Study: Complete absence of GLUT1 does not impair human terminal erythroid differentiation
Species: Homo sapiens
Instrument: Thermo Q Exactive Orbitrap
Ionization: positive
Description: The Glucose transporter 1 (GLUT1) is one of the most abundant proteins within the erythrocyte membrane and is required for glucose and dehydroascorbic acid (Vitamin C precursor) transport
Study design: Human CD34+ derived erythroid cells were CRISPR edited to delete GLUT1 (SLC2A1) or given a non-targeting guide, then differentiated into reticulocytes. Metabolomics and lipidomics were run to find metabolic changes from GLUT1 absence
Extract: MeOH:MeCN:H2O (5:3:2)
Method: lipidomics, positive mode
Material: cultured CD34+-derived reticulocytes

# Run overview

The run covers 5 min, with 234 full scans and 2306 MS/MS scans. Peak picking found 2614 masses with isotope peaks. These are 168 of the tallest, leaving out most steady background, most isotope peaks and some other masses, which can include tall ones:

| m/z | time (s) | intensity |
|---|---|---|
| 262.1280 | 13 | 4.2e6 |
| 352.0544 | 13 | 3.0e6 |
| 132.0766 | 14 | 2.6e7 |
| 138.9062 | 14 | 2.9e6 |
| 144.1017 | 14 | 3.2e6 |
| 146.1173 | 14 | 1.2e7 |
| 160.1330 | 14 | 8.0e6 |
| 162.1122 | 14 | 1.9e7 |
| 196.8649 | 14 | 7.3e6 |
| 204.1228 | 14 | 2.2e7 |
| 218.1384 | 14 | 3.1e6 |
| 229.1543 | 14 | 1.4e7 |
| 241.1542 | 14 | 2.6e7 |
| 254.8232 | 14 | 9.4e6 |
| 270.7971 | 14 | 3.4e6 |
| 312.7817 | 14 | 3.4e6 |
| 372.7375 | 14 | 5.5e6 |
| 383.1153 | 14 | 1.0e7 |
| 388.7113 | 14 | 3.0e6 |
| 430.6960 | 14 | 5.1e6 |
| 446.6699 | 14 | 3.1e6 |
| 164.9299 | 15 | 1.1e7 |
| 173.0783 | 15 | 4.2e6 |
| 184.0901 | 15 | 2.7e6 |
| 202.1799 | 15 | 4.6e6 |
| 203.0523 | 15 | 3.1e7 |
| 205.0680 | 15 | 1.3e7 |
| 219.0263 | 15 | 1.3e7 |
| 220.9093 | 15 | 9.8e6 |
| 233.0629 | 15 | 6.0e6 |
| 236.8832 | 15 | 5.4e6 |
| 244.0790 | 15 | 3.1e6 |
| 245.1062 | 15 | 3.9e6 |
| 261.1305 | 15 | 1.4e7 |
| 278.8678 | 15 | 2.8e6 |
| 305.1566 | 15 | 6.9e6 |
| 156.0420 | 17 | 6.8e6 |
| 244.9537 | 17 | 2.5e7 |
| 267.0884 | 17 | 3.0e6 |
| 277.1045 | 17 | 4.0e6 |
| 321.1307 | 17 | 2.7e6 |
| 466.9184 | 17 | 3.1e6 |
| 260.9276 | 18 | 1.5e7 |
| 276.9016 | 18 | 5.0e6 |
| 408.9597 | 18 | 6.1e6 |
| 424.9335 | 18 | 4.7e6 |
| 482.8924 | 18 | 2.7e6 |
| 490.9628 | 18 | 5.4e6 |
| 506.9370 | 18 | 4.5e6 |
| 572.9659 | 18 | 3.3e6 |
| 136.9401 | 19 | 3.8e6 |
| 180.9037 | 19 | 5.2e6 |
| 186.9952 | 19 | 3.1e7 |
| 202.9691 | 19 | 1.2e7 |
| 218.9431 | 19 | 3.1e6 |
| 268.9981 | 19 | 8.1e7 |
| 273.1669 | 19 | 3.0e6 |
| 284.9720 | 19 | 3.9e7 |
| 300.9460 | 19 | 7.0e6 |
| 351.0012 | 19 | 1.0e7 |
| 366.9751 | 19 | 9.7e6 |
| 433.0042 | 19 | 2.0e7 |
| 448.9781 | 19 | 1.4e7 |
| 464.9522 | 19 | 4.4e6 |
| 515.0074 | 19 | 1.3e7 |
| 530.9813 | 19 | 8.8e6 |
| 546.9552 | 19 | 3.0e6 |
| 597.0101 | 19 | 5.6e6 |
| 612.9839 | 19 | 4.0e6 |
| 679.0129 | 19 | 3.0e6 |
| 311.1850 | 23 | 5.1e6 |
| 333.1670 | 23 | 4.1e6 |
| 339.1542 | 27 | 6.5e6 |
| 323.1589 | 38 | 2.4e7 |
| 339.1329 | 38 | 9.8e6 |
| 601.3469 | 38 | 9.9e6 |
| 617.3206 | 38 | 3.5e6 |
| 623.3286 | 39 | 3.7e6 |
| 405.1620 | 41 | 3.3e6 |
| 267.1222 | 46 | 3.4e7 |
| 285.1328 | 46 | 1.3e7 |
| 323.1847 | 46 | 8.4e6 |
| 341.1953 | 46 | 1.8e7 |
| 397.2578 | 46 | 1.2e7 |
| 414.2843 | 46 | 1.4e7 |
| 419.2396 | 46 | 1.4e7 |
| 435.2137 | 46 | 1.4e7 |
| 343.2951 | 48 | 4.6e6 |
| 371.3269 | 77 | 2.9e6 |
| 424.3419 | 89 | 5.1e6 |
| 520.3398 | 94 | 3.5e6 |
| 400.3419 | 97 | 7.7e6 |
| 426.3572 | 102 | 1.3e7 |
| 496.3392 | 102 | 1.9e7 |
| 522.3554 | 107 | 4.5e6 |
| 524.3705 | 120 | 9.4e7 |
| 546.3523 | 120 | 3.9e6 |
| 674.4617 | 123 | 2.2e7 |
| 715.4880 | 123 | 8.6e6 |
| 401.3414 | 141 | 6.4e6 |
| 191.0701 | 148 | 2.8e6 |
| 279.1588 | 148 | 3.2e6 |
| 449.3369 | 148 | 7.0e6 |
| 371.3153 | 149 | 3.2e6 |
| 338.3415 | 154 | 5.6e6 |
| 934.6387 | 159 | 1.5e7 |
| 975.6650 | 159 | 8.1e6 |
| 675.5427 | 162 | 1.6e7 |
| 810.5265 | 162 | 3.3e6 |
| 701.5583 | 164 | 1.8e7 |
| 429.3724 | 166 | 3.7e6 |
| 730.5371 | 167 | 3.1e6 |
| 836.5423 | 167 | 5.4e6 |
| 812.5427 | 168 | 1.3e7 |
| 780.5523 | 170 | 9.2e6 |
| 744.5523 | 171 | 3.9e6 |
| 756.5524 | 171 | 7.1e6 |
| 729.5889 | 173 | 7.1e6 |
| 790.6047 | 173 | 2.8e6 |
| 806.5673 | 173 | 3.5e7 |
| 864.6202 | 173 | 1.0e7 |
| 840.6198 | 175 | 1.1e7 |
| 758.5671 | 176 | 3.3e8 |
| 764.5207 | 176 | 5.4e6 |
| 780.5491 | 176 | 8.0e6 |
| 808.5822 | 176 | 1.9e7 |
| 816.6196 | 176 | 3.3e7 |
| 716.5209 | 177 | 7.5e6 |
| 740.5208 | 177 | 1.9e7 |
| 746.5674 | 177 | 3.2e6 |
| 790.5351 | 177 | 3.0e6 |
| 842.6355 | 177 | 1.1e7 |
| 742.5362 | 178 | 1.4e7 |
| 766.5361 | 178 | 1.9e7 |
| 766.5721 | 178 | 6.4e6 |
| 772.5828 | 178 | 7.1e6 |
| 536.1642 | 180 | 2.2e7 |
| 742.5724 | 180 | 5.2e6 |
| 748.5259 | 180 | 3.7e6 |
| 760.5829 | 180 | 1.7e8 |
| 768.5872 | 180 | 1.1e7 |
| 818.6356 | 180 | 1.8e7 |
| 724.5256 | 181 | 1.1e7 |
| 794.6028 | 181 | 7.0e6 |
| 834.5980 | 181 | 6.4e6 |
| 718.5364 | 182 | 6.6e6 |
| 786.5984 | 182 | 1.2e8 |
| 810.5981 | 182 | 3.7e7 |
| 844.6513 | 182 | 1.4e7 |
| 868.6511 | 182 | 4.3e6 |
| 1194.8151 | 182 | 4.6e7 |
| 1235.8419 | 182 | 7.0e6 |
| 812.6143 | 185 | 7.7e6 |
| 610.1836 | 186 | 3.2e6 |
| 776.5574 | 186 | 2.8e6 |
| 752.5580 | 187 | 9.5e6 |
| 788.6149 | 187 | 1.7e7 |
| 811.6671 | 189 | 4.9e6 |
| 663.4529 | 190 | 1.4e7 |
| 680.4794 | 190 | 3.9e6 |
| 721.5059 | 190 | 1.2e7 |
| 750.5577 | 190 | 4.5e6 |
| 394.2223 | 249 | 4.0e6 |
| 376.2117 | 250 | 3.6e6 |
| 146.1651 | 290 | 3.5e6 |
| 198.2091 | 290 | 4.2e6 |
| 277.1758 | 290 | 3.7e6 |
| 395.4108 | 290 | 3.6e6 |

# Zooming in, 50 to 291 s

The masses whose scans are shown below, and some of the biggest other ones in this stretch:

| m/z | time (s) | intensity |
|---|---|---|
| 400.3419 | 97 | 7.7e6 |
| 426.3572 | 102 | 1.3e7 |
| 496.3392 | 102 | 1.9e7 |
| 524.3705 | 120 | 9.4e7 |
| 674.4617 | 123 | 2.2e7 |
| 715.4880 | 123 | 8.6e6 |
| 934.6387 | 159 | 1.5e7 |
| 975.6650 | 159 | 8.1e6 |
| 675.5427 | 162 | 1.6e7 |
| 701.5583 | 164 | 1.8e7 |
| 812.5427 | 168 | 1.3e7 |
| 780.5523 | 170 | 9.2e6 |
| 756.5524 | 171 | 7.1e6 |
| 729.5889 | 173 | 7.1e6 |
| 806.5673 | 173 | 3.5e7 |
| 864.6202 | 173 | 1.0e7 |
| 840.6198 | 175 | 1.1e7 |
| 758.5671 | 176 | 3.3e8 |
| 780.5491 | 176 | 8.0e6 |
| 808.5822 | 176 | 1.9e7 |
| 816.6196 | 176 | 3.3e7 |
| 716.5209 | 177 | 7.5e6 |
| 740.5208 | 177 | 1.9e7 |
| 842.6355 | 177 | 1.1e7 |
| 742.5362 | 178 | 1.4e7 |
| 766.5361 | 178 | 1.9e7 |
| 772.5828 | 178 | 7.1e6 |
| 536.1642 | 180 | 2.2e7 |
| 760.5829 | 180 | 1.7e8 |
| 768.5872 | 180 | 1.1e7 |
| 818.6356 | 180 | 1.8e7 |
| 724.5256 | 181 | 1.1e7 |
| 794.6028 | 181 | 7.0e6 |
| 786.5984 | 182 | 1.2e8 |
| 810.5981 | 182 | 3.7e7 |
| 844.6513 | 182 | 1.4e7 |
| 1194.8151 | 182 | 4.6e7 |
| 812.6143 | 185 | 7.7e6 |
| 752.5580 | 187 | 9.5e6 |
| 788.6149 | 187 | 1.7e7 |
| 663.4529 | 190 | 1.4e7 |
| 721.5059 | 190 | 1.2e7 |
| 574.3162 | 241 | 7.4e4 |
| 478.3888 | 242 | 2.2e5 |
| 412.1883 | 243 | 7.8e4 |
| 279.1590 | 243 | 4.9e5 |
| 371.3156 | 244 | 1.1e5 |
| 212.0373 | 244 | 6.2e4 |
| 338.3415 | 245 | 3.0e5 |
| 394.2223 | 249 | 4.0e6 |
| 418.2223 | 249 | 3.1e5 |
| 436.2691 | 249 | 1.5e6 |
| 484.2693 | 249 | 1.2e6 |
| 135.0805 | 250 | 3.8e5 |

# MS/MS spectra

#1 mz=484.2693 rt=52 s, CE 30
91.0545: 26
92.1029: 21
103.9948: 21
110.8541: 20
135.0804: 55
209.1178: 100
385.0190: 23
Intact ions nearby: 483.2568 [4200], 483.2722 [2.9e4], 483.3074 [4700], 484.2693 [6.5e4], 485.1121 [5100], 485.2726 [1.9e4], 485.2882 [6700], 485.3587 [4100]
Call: Ion C28H38NO6+, likely [M+NH4]+ of C28H34O6; structure open. Likely class: Benzene and substituted derivatives.
Structure candidates for C28H34O6 [M+NH4]+, most likely first: CC(C)(c1ccc(OCC(O)CO)cc1)c1ccc(OCC(O)COCc2ccccc2)cc1 (in silico): 0.22; not listed: 0.78
Annotated peaks: 91.0545: C7H7+; 135.0804: C9H11O+; 209.1178: C12H17O3+

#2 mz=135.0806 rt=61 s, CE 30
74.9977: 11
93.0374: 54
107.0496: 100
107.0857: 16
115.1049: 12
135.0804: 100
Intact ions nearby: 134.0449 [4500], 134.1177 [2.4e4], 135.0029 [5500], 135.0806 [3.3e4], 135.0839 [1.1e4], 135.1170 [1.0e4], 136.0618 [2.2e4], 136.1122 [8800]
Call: Elutes with scan 1, which has this ion among its fragments, so it may be a piece broken off in the ion source. Without that clue: Composition C9H11O+; not identified further. Possibly formed in the source.
Annotated peaks: 107.0496: C7H7O+ (C2H4 lost); 107.0857: C8H11+ (CO lost); 135.0804: C9H11O+ (precursor)

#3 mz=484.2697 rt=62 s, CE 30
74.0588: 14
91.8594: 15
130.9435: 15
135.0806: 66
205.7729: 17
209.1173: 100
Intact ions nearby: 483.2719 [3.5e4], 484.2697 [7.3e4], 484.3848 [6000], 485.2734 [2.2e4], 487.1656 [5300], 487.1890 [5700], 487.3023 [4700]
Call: Best ion formula, uncertain: C28H38NO6+. This ion alone may not settle the call.
Annotated peaks: 135.0806: C9H11O+; 209.1173: C12H17O3+

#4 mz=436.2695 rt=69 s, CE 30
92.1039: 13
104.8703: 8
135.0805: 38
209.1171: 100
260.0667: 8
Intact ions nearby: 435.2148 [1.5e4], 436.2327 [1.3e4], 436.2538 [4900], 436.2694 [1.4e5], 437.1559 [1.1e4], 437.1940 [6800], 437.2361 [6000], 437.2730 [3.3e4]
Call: [M+NH4]+ of C24H34O6, probably CC(C)OCC(O)COc1ccc(C(C)(C)c2ccc(OCC(O)CO)cc2)cc1. Likely class: Benzene and substituted derivatives.
Structure candidates for C24H34O6 [M+NH4]+, most likely first: CC(C)OCC(O)COc1ccc(C(C)(C)c2ccc(OCC(O)CO)cc2)cc1: 0.77; not listed: 0.23
Annotated peaks: 135.0805: C9H11O+; 209.1171: C12H17O3+

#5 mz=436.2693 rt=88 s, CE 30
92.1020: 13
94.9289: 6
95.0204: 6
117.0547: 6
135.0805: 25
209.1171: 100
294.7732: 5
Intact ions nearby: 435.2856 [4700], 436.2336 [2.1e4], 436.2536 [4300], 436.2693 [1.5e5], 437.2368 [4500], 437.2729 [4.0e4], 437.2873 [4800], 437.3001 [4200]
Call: [M+NH4]+ of C24H34O6, probably CC(C)OCC(O)COc1ccc(C(C)(C)c2ccc(OCC(O)CO)cc2)cc1. Likely class: Benzene and substituted derivatives.
Structure candidates for C24H34O6 [M+NH4]+, most likely first: CC(C)OCC(O)COc1ccc(C(C)(C)c2ccc(OCC(O)CO)cc2)cc1: 0.77; not listed: 0.23
Annotated peaks: 117.0547: C5H9O3+; 135.0805: C9H11O+; 209.1171: C12H17O3+

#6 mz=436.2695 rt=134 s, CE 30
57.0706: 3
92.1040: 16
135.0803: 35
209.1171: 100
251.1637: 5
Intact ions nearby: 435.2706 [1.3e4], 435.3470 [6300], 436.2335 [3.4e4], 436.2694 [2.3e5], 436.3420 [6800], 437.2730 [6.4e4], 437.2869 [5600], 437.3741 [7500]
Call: [M+NH4]+ of C24H34O6, probably CC(C)OCC(O)COc1ccc(C(C)(C)c2ccc(OCC(O)CO)cc2)cc1. Likely class: Benzene and substituted derivatives.
Structure candidates for C24H34O6 [M+NH4]+, most likely first: CC(C)OCC(O)COc1ccc(C(C)(C)c2ccc(OCC(O)CO)cc2)cc1: 0.78; not listed: 0.22
Annotated peaks: 135.0803: C9H11O+; 209.1171: C12H17O3+

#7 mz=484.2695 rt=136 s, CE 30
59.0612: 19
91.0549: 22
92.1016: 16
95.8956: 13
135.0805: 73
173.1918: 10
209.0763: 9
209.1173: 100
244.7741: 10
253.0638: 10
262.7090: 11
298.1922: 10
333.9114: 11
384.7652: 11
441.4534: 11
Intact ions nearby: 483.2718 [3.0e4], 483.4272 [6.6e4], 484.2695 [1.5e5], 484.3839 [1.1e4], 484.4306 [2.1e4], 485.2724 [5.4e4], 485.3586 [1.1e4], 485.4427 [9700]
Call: Best ion formula, uncertain: C28H38NO6+. This ion alone may not settle the call.
Annotated peaks: 91.0549: C7H7+; 135.0805: C9H11O+; 209.1173: C12H17O3+

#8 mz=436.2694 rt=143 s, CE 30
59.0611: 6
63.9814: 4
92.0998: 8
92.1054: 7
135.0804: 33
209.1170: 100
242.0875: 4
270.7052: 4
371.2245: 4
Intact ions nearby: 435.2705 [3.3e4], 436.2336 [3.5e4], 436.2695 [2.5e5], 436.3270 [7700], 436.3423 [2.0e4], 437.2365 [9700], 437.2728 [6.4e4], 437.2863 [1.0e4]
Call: [M+NH4]+ of C24H34O6, probably CC(C)OCC(O)COc1ccc(C(C)(C)c2ccc(OCC(O)CO)cc2)cc1. Likely class: Benzene and substituted derivatives.
Structure candidates for C24H34O6 [M+NH4]+, most likely first: CC(C)OCC(O)COc1ccc(C(C)(C)c2ccc(OCC(O)CO)cc2)cc1: 0.76; not listed: 0.24
Annotated peaks: 135.0804: C9H11O+; 209.1170: C12H17O3+

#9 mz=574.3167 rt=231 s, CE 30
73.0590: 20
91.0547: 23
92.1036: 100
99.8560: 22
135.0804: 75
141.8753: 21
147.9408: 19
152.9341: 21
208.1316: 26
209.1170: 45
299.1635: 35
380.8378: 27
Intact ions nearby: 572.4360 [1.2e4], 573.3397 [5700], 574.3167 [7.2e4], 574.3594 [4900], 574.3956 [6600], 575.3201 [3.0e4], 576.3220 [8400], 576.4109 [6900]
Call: Composition C35H44NO6+; not identified further. A better scan would help confirm this. Much of the strong signal is not assigned to this ion.

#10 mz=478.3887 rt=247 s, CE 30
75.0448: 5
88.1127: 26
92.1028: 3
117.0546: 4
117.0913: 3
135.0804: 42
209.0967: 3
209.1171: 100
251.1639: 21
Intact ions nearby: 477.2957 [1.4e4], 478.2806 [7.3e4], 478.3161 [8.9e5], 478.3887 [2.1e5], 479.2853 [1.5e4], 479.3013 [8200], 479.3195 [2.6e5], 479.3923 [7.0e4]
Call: Best ion formula, uncertain: C29H52NO4+. The spectrum may be mixed.
Annotated peaks: 75.0448: C3H7O2+; 88.1127: C5H14N+; 135.0804: C9H11O+; 209.1171: C12H17O3+

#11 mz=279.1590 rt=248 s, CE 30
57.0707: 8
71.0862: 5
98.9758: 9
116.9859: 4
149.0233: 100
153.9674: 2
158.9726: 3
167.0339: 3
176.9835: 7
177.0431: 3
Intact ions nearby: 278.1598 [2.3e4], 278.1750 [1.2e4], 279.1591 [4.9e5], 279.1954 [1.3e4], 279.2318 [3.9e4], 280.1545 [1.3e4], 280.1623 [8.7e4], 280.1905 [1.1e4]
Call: [M+H]+ of C16H22O4; best candidate, uncertain: MEHP, CCCCC(CC)COC(=O)c1ccccc1C(=O)O. Likely class: Benzene and substituted derivatives.
Structure candidates for C16H22O4 [M+H]+, most likely first: MEHP, CCCCC(CC)COC(=O)c1ccccc1C(=O)O: 0.55; Dibutyl phthalate, CCCCOC(=O)c1ccccc1C(=O)OCCCC: 0.08; Octyl hydrogen phthalate, CCCCCCCCOC(=O)c1ccccc1C(=O)O: 0.06; Diisobutyl phthalate, CC(C)COC(=O)c1ccccc1C(=O)OCC(C)C: 0.04; not listed: 0.27
Annotated peaks: 57.0707: C4H9+; 71.0862: C5H11+; 149.0233: C8H5O3+

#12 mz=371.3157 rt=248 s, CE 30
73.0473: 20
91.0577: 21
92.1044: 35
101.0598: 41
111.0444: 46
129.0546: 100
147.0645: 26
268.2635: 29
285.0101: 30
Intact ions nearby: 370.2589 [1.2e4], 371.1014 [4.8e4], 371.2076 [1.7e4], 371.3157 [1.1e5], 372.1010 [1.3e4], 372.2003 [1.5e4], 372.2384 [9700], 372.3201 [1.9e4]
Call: Composition C22H43O4+; not identified further. A better scan would help confirm this.
Annotated peaks: 101.0598: C5H9O2+; 111.0444: C6H7O2+; 129.0546: C6H9O3+

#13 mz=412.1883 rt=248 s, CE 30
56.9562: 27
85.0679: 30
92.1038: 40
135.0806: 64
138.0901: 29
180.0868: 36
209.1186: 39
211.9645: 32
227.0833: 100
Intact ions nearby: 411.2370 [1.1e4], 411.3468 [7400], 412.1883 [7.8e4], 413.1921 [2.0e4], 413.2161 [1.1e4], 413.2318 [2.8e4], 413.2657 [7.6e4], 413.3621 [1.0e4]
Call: Best ion formula, uncertain: C21H31ClNO5+. Likely class: Benzene and substituted derivatives.
Annotated peaks: 135.0806: C9H11O+; 180.0868: C6H14NO5+; 209.1186: C12H17O3+; 227.0833: C12H16ClO2+

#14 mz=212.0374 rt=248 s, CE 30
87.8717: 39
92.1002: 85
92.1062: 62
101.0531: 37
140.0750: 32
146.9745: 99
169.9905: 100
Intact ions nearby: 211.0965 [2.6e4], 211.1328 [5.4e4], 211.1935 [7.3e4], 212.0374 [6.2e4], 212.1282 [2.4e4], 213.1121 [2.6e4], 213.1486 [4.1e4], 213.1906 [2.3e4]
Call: Reads as iron adduct ion (FeC8H14NO2+). A better scan would help confirm this. The spectrum may be mixed.

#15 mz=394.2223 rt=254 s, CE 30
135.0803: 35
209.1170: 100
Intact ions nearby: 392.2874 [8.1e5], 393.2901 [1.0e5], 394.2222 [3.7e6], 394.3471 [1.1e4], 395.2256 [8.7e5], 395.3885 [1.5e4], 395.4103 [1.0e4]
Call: [M+NH4]+ of C21H28O6: Bisphenol A bis(2,3-dihydroxypropyl) ether, CC(C)(c1ccc(OCC(O)CO)cc1)c1ccc(OCC(O)CO)cc1. Likely class: Benzene and substituted derivatives.
Structure candidates for C21H28O6 [M+NH4]+, most likely first: Bisphenol A bis(2,3-dihydroxypropyl) ether, CC(C)(c1ccc(OCC(O)CO)cc1)c1ccc(OCC(O)CO)cc1: 0.93; not listed: 0.07
Annotated peaks: 135.0803: C9H11O+; 209.1170: C12H17O3+ (*C(C)(C)c1ccc(OCC(O)CO)cc1)

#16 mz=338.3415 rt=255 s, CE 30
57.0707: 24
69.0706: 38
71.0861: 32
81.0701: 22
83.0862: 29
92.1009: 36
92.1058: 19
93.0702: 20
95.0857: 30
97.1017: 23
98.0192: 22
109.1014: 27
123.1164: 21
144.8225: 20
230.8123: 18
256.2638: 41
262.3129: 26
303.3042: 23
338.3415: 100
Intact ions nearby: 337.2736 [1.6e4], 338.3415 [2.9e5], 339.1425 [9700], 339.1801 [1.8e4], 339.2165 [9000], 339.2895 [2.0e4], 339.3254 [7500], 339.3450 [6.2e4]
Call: Composition C22H44NO+; not identified further.
Annotated peaks: 57.0707: C4H9+; 69.0706: C5H9+; 71.0861: C5H11+; 81.0701: C6H9+; 83.0862: C6H11+; 93.0702: C7H9+; 95.0857: C7H11+; 97.1017: C7H13+; 109.1014: C8H13+; 123.1164: C9H15+; 256.2638: C16H34NO+ (C6H10 lost); 338.3415: C22H44NO+ (precursor)

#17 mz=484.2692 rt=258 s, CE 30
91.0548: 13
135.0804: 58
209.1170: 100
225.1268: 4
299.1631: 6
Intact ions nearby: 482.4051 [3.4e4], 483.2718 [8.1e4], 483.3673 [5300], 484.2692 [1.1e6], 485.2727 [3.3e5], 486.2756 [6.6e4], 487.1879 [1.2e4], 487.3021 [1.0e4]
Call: Ion C28H38NO6+, likely [M+NH4]+ of C28H34O6; structure open. Likely class: Benzene and substituted derivatives.
Structure candidates for C28H34O6 [M+NH4]+, most likely first: CC(C)(c1ccc(OCC(O)CO)cc1)c1ccc(OCC(O)COCc2ccccc2)cc1 (in silico): 0.22; not listed: 0.78
Annotated peaks: 91.0548: C7H7+; 135.0804: C9H11O+; 209.1170: C12H17O3+

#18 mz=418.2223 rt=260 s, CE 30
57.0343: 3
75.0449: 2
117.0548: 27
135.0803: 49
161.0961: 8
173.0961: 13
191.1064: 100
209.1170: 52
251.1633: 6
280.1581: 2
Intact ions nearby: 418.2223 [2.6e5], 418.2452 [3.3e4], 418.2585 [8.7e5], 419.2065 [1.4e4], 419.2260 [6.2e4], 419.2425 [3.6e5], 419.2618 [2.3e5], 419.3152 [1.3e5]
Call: Ion C23H32NO6+, likely [M+NH4]+ of C23H28O6; structure open. Likely class: Benzene and substituted derivatives.
Structure candidates for C23H28O6 [M+NH4]+, most likely first: CC(=O)OCC(O)COc1ccc(C(C)(C)c2ccc(OCC3CO3)cc2)cc1: 0.48; CC(=O)OC(CO)COc1ccc(C(C)(C)c2ccc(OCC3CO3)cc2)cc1 (in silico): 0.05; not listed: 0.47
Annotated peaks: 117.0548: C5H9O3+; 135.0803: C9H11O+; 161.0961: C11H13O+; 173.0961: C12H13O+; 191.1064: C12H15O2+; 209.1170: C12H17O3+

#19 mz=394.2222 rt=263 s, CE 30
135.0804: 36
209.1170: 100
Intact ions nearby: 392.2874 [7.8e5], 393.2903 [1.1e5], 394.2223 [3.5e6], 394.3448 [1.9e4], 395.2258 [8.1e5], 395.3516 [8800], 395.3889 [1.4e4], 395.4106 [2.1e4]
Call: [M+NH4]+ of C21H28O6: Bisphenol A bis(2,3-dihydroxypropyl) ether, CC(C)(c1ccc(OCC(O)CO)cc1)c1ccc(OCC(O)CO)cc1.
Structure candidates for C21H28O6 [M+NH4]+, most likely first: Bisphenol A bis(2,3-dihydroxypropyl) ether, CC(C)(c1ccc(OCC(O)CO)cc1)c1ccc(OCC(O)CO)cc1: 0.93; not listed: 0.07
Annotated peaks: 135.0804: C9H11O+; 209.1170: C12H17O3+ (*C(C)(C)c1ccc(OCC(O)CO)cc1)

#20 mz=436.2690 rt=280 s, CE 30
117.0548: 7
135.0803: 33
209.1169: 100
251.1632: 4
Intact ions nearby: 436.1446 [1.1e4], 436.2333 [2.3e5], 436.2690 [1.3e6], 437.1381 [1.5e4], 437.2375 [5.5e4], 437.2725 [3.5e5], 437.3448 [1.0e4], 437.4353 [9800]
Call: [M+NH4]+ of C24H34O6, probably CC(C)OCC(O)COc1ccc(C(C)(C)c2ccc(OCC(O)CO)cc2)cc1. Likely class: Benzene and substituted derivatives.
Structure candidates for C24H34O6 [M+NH4]+, most likely first: CC(C)OCC(O)COc1ccc(C(C)(C)c2ccc(OCC(O)CO)cc2)cc1: 0.78; not listed: 0.22
Annotated peaks: 117.0548: C5H9O3+; 135.0803: C9H11O+; 209.1169: C12H17O3+

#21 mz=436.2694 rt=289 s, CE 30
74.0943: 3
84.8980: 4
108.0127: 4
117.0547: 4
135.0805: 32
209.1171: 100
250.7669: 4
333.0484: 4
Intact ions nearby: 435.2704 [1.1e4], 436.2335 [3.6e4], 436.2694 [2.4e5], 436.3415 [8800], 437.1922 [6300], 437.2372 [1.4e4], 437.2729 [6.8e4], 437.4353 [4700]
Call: [M+NH4]+ of C24H34O6, probably CC(C)OCC(O)COc1ccc(C(C)(C)c2ccc(OCC(O)CO)cc2)cc1. Likely class: Benzene and substituted derivatives.
Structure candidates for C24H34O6 [M+NH4]+, most likely first: CC(C)OCC(O)COc1ccc(C(C)(C)c2ccc(OCC(O)CO)cc2)cc1: 0.78; not listed: 0.22
Annotated peaks: 117.0547: C5H9O3+; 135.0805: C9H11O+; 209.1171: C12H17O3+

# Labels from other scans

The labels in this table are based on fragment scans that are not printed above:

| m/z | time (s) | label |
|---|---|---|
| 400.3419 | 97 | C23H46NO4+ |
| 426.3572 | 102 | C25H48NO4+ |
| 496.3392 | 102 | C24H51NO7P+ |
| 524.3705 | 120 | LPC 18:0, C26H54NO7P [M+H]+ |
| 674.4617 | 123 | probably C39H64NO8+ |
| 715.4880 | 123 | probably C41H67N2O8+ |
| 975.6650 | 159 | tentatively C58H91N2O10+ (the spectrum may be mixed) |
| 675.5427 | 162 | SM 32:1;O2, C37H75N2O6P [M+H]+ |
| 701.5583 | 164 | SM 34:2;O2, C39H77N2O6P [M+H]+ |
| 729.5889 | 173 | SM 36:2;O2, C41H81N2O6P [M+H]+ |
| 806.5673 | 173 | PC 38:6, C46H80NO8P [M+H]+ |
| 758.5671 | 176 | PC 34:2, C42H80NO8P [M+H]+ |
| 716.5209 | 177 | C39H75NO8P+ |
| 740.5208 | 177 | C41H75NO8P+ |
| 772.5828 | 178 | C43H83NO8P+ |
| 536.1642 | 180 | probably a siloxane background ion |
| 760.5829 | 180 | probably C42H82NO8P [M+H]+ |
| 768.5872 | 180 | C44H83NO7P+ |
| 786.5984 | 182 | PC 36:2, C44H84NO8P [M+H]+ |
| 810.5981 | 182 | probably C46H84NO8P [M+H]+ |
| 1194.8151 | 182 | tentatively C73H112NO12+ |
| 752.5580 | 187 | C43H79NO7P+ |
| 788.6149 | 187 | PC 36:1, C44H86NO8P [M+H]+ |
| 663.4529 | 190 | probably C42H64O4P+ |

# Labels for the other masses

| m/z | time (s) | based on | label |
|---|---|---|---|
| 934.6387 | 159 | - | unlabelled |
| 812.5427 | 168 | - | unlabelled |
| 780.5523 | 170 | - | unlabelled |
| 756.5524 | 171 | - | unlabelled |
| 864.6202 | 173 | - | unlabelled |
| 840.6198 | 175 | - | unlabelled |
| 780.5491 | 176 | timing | probably [M+Na]+ of the molecule that gives 758.5671 (PC 34:2) |
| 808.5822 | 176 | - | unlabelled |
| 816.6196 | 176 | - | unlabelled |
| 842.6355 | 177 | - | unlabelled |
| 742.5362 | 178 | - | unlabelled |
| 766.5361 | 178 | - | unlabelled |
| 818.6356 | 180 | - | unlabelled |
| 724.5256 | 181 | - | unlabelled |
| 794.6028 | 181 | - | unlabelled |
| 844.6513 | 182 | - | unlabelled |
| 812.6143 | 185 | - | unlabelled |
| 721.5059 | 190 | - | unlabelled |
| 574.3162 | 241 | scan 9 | probably C35H44NO6+ (the spectrum may be mixed) |
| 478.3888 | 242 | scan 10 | tentatively C29H52NO4+ (the spectrum may be mixed) |
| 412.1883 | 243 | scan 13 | tentatively C21H31ClNO5+ |
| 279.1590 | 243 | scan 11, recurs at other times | tentatively MEHP, C16H22O4 [M+H]+, usually a lab contaminant (perhaps background, or a peak's tail) |
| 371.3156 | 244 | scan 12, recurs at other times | probably C22H43O4+ (perhaps background, or a peak's tail) |
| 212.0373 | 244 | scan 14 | probably an iron adduct ion |
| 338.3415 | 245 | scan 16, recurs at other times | C22H44NO+ (perhaps background, or a peak's tail) |
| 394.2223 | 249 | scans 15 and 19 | Bisphenol A bis(2,3-dihydroxypropyl) ether, C21H28O6 [M+NH4]+, usually a lab contaminant |
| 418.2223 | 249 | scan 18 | probably C23H28O6 [M+NH4]+ |
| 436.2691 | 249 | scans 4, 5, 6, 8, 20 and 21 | likely CC(C)OCC(O)COc1ccc(C(C)(C)c2ccc(OCC(O)CO)cc2)cc1, C24H34O6 [M+NH4]+, usually a lab contaminant |
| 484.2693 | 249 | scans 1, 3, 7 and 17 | probably C28H34O6 [M+NH4]+ |
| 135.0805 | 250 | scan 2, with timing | C9H11O+, probably an in-source fragment of the molecule that gives 394.2223 (Bisphenol A bis(2,3-dihydroxypropyl) ether), usually a lab contaminant |

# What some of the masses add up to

- At 176 s, 2 masses probably come from one molecule, PC 34:2 (C42H80NO8P): 758.5671 [M+H]+ and 780.5491 [M+Na]+.
- At 249 s, 2 masses probably come from one molecule, Bisphenol A bis(2,3-dihydroxypropyl) ether (C21H28O6), usually a lab contaminant: 394.2223 [M+NH4]+ and 135.0805 fragment.